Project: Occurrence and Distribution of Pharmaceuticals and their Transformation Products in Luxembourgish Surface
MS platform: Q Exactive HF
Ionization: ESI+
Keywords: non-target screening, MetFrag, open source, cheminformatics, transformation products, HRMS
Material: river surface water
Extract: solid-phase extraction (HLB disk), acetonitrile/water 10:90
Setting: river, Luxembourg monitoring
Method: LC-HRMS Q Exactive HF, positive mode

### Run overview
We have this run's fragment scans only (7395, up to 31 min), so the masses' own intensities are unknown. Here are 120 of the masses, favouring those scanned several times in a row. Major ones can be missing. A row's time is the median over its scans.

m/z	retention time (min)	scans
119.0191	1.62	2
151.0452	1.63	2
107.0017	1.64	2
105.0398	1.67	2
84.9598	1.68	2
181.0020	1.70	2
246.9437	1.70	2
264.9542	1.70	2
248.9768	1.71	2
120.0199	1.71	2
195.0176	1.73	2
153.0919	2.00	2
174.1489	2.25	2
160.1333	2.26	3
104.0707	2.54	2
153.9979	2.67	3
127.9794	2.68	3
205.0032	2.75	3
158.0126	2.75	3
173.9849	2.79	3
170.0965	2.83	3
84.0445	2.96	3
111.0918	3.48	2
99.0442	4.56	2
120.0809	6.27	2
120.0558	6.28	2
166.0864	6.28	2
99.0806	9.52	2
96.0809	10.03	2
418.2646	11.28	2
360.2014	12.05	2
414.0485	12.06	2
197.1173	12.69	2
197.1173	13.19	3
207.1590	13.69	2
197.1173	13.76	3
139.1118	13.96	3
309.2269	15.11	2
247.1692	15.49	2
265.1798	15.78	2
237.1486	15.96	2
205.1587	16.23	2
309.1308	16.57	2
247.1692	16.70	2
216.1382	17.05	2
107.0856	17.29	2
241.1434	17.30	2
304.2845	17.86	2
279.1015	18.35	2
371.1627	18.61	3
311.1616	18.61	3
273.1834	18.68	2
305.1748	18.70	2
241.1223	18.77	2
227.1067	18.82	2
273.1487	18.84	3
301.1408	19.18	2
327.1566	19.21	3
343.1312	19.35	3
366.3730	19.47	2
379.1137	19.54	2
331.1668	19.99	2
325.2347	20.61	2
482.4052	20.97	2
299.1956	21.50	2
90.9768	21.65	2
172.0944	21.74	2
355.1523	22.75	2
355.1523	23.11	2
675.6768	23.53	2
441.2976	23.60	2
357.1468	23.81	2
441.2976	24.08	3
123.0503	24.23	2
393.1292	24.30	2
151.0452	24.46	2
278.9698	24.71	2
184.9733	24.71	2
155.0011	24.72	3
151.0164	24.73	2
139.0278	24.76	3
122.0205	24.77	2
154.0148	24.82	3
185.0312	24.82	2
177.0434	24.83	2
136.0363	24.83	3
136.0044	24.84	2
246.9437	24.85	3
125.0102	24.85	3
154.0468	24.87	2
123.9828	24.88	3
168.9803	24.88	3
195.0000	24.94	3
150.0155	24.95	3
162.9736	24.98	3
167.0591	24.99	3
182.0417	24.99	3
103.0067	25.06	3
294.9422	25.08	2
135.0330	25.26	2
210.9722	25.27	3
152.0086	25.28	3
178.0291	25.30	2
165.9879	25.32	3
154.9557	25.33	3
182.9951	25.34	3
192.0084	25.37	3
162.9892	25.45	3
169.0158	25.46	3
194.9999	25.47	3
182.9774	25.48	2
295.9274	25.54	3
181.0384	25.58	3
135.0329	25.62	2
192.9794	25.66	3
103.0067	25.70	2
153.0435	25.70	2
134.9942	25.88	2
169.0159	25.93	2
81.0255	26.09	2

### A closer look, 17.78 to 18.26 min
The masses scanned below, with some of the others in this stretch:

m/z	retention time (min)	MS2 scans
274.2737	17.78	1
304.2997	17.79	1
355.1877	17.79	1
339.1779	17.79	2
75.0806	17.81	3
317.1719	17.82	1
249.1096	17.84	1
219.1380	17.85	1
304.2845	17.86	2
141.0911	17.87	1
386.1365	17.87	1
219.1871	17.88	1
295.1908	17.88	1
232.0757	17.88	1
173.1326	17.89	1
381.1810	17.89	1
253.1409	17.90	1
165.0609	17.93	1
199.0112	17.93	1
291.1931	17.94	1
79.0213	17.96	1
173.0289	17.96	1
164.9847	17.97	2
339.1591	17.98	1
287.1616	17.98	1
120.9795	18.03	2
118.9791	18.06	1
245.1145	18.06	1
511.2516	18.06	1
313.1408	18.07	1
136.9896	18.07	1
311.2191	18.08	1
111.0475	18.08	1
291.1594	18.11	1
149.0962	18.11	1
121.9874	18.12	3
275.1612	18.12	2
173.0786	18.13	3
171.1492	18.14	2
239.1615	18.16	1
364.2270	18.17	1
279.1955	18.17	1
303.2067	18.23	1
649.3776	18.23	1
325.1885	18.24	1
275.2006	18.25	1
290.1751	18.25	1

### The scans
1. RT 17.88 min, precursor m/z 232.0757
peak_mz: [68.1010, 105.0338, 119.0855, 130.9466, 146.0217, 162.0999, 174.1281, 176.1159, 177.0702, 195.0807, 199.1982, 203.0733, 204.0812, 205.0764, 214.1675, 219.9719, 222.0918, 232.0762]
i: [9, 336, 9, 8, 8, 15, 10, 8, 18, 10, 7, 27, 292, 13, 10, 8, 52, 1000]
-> Ion formula C16H10NO+; adduct and structure open. This ion alone may not settle the call. Confidence 0.93.

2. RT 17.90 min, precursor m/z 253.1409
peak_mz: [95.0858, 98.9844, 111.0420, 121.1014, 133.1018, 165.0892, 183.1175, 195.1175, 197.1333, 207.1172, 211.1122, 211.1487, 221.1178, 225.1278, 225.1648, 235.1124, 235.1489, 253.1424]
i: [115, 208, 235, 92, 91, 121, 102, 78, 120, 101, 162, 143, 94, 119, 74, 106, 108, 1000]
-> C12H22NaO4+; most likely C12H22O4 as [M+Na]+. No structure assigned.

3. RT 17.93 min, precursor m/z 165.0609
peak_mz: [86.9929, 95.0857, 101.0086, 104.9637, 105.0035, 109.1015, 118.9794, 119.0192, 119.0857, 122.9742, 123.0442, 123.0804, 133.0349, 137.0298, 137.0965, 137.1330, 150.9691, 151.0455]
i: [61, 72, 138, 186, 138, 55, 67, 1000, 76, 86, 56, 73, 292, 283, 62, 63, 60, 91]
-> Reads as magnesium adduct ion (MgC4H13O5+). Confidence 0.79.

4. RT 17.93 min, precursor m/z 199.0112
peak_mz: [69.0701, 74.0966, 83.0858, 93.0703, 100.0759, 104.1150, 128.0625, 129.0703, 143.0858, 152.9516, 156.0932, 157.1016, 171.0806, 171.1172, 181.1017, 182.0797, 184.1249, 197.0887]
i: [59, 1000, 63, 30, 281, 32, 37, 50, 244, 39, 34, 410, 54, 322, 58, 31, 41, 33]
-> Reads as nickel adduct ion (NiC4H13O5+). A better scan would help confirm this. Confidence 0.72.

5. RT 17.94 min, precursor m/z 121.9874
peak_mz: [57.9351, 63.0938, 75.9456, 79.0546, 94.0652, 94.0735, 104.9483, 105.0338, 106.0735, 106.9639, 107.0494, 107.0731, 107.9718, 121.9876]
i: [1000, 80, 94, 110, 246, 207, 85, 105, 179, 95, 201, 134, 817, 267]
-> Likely inorganic or metal-containing ion. A better scan would help confirm this. Confidence 0.78.

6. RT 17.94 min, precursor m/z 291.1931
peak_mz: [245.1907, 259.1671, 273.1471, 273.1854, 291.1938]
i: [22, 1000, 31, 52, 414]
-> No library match. Formula candidates: C16H28NaO3+ 0.08. Neutral losses: CH4O to 259.1671.

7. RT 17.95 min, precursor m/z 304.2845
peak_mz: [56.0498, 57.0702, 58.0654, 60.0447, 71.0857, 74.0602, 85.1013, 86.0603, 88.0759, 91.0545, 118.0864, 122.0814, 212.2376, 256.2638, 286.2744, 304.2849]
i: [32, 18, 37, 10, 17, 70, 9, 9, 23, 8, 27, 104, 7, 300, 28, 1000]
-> Tentatively N,N-bis(2-hydroxyethyl)tridecan-1-amine oxide, CCCCCCCCCCCCC[N+]([O-])(CCO)CCO or a related isomer (C17H37NO3, [M+H]+). Confidence 0.56. Class: Organonitrogen compounds.

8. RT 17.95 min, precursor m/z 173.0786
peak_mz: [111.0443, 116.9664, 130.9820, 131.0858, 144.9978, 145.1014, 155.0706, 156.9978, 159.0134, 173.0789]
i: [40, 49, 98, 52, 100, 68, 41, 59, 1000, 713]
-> Tentative composition C6H14NaO4+. This ion alone may not settle the call.

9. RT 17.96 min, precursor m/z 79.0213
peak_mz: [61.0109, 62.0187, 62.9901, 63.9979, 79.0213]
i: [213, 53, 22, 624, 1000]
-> C2H6OS, seen as [M+H]+; assigned to Dimethyl sulfoxide, C[S+](C)[O-]. Confidence 0.90.
Chance of each structure for C2H6OS [M+H]+:
Dimethyl sulfoxide, C[S+](C)[O-], p=0.90
other, p=0.10

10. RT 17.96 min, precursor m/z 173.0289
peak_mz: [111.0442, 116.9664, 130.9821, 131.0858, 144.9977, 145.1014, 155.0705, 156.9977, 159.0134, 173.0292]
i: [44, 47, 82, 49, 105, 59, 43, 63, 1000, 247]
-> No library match. No formula scored well. Neutral losses: C2H4 to 144.9977.

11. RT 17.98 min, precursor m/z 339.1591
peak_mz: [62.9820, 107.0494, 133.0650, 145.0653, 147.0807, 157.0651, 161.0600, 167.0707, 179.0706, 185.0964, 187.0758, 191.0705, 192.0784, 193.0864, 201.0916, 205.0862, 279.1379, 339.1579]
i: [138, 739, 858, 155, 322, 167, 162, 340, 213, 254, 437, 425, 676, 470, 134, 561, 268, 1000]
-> Ion formula C21H23O4+; adduct and structure open. Confidence 0.99.

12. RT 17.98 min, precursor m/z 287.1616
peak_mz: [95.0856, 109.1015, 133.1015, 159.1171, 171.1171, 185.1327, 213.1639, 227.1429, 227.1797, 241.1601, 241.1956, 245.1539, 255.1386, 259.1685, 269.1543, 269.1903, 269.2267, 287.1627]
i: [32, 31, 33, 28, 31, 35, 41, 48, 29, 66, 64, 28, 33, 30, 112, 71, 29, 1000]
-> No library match. No formula scored well. Fragments with one fitting formula: 159.1171 C12H15+, 133.1015 C10H13+, 109.1015 C8H13+, 95.0856 C7H11+.

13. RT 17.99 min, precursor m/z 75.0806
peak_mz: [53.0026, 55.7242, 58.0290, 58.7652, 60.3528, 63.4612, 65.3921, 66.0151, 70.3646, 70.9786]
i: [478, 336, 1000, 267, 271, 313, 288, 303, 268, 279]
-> Ion formula C4H11O+; adduct and structure open. A better scan would help confirm this.

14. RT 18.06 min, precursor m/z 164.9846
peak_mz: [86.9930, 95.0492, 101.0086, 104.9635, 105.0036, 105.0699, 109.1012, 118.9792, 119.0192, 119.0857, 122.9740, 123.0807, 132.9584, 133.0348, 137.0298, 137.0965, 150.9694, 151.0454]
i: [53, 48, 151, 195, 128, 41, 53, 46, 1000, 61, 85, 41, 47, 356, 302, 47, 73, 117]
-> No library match. No formula scored well. Neutral losses: C2H4O2 to 104.9635.

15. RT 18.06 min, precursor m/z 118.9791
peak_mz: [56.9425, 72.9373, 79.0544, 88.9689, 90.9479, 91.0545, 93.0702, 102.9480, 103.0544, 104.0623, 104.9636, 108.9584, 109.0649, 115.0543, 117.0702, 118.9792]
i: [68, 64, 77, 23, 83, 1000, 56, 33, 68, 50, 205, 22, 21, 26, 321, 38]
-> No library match. No formula scored well.

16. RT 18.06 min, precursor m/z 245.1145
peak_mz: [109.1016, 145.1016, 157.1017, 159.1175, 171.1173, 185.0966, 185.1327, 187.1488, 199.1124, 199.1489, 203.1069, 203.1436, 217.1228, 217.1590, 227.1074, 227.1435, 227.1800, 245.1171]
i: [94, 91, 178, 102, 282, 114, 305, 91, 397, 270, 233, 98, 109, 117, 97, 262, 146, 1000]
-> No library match. No formula scored well. Fragments with one fitting formula: 159.1175 C12H15+, 145.1016 C11H13+, 109.1016 C8H13+.

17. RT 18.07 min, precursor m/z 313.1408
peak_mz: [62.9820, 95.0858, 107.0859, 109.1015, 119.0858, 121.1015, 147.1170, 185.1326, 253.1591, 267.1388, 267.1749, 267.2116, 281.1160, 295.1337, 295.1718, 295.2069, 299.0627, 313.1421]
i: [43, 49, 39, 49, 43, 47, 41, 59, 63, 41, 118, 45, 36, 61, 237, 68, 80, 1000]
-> Tentative composition C17H22NaO4+. Confidence 0.57.

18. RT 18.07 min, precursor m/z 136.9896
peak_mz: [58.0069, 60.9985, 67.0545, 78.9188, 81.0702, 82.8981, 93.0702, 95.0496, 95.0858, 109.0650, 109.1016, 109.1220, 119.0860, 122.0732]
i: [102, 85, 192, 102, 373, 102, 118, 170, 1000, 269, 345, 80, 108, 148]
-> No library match. No formula scored well.

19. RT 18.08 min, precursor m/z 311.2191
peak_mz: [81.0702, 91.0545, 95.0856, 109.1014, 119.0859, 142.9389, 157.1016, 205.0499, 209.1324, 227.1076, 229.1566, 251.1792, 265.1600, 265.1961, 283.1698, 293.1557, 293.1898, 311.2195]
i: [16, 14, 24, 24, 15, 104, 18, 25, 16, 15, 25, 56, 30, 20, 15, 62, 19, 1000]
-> Tentative composition C16H32NaO4+. This ion alone may not settle the call.

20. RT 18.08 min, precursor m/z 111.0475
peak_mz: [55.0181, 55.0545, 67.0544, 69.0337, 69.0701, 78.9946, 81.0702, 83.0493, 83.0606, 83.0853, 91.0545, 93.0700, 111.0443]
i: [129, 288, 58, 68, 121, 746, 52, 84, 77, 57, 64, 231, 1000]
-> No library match. No formula scored well.

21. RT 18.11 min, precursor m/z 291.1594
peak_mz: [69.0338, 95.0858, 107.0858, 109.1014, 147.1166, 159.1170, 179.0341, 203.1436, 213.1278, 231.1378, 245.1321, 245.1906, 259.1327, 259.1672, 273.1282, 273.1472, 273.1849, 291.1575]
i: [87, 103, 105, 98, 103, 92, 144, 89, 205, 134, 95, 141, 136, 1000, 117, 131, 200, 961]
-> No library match. No formula scored well. Neutral losses: CH4O to 259.1327, C2H4O2 to 231.1378. Fragments with one fitting formula: 159.1170 C12H15+, 147.1166 C11H15+, 109.1014 C8H13+, 107.0858 C8H11+, 95.0858 C7H11+.

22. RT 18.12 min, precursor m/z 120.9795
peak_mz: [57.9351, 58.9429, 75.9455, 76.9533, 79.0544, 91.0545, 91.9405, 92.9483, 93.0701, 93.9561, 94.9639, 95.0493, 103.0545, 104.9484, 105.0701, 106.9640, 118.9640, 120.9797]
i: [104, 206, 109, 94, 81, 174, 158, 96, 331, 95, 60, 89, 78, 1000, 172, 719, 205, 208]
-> Likely inorganic or metal-containing ion. Confidence 0.80.

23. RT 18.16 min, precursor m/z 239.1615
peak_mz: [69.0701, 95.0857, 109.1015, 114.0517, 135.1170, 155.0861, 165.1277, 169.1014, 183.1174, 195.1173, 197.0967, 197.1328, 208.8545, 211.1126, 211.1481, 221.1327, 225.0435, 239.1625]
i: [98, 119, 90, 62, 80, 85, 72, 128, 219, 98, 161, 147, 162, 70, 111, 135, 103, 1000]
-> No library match. No formula scored well. Fragments with one fitting formula: 165.1277 C11H17O+, 69.0701 C5H9+.

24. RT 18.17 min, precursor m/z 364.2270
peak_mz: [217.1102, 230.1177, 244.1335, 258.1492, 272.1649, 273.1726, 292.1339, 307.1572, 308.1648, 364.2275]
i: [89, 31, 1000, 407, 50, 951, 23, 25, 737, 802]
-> C24H30NO2+; most likely C24H29NO2 as [M+H]+. No structure assigned. Confidence 0.76.

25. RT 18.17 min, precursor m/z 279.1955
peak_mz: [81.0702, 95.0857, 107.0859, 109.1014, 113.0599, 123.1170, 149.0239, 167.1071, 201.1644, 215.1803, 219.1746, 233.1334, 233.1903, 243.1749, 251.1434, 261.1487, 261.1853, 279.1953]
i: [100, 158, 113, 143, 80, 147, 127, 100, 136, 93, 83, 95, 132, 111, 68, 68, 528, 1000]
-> Ion formula C17H27O3+; adduct and structure open. Confidence 0.99.

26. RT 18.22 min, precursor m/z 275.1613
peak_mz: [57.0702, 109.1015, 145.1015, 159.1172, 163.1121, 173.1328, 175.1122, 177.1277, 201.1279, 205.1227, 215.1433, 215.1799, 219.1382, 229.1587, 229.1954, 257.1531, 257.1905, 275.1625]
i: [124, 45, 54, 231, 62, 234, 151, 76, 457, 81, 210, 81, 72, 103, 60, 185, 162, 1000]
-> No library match. No formula scored well. Fragments with one fitting formula: 163.1121 C11H15O+, 109.1015 C8H13+, 57.0702 C4H9+.

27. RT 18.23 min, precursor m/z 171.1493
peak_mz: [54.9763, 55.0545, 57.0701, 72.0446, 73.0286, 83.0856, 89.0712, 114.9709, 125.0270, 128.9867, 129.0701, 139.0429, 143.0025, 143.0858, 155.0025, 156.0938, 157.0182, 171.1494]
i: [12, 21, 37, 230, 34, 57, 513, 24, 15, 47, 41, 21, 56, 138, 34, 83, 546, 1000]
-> Tentative composition C9H19N2O+.

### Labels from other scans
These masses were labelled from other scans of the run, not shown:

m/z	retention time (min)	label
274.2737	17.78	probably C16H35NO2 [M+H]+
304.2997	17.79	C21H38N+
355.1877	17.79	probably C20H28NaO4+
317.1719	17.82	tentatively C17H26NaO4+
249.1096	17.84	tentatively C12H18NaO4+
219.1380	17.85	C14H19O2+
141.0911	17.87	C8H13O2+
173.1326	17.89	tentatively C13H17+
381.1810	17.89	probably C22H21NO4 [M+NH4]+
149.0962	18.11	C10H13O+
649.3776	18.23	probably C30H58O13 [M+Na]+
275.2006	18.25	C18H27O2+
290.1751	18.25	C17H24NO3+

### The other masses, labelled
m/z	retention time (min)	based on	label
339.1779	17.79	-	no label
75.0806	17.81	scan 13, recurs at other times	probably C4H11O+ (perhaps background, or a peak's tail)
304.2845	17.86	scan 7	tentatively N,N-bis(2-hydroxyethyl)tridecan-1-amine oxide or an isomer, C17H37NO3 [M+H]+, usually a lab contaminant
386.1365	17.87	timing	probably [M+Na]+ of the molecule that gives 381.1810 (C22H21NO4)
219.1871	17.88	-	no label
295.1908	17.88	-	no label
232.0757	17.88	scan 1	probably C16H10NO+
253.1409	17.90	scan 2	probably C12H22O4 [M+Na]+
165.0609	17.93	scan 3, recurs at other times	probably a magnesium adduct ion (perhaps background, or a peak's tail)
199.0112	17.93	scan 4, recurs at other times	probably a nickel adduct ion (perhaps background, or a peak's tail)
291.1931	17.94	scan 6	no label
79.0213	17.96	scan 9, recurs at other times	Dimethyl sulfoxide, C2H6OS [M+H]+, usually a lab contaminant (perhaps background, or a peak's tail)
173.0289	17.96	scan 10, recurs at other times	no label (perhaps background, or a peak's tail)
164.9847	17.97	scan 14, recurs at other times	no label (perhaps background, or a peak's tail)
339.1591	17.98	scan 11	C21H23O4+
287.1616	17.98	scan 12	no label
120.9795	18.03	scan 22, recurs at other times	probably an inorganic or metal-containing ion (perhaps background, or a peak's tail)
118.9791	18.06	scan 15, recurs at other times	no label (perhaps background, or a peak's tail)
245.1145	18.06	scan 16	no label
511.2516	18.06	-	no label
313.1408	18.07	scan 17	tentatively C17H22NaO4+
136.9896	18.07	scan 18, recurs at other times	no label (perhaps background, or a peak's tail)
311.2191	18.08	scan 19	tentatively C16H32NaO4+
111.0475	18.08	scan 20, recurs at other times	no label (perhaps background, or a peak's tail)
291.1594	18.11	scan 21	no label
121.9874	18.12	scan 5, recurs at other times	probably an inorganic or metal-containing ion (perhaps background, or a peak's tail)
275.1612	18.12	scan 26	no label
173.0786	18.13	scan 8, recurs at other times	tentatively C6H14NaO4+ (perhaps background, or a peak's tail)
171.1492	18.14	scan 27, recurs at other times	tentatively C9H19N2O+ (perhaps background, or a peak's tail)
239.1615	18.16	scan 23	no label
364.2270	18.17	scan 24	probably C24H29NO2 [M+H]+
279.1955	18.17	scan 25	C17H27O3+
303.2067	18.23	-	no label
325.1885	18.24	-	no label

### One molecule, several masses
- At 17.89 min, 2 masses probably come from one molecule, C22H21NO4: 381.1810 [M+NH4]+ and 386.1365 [M+Na]+.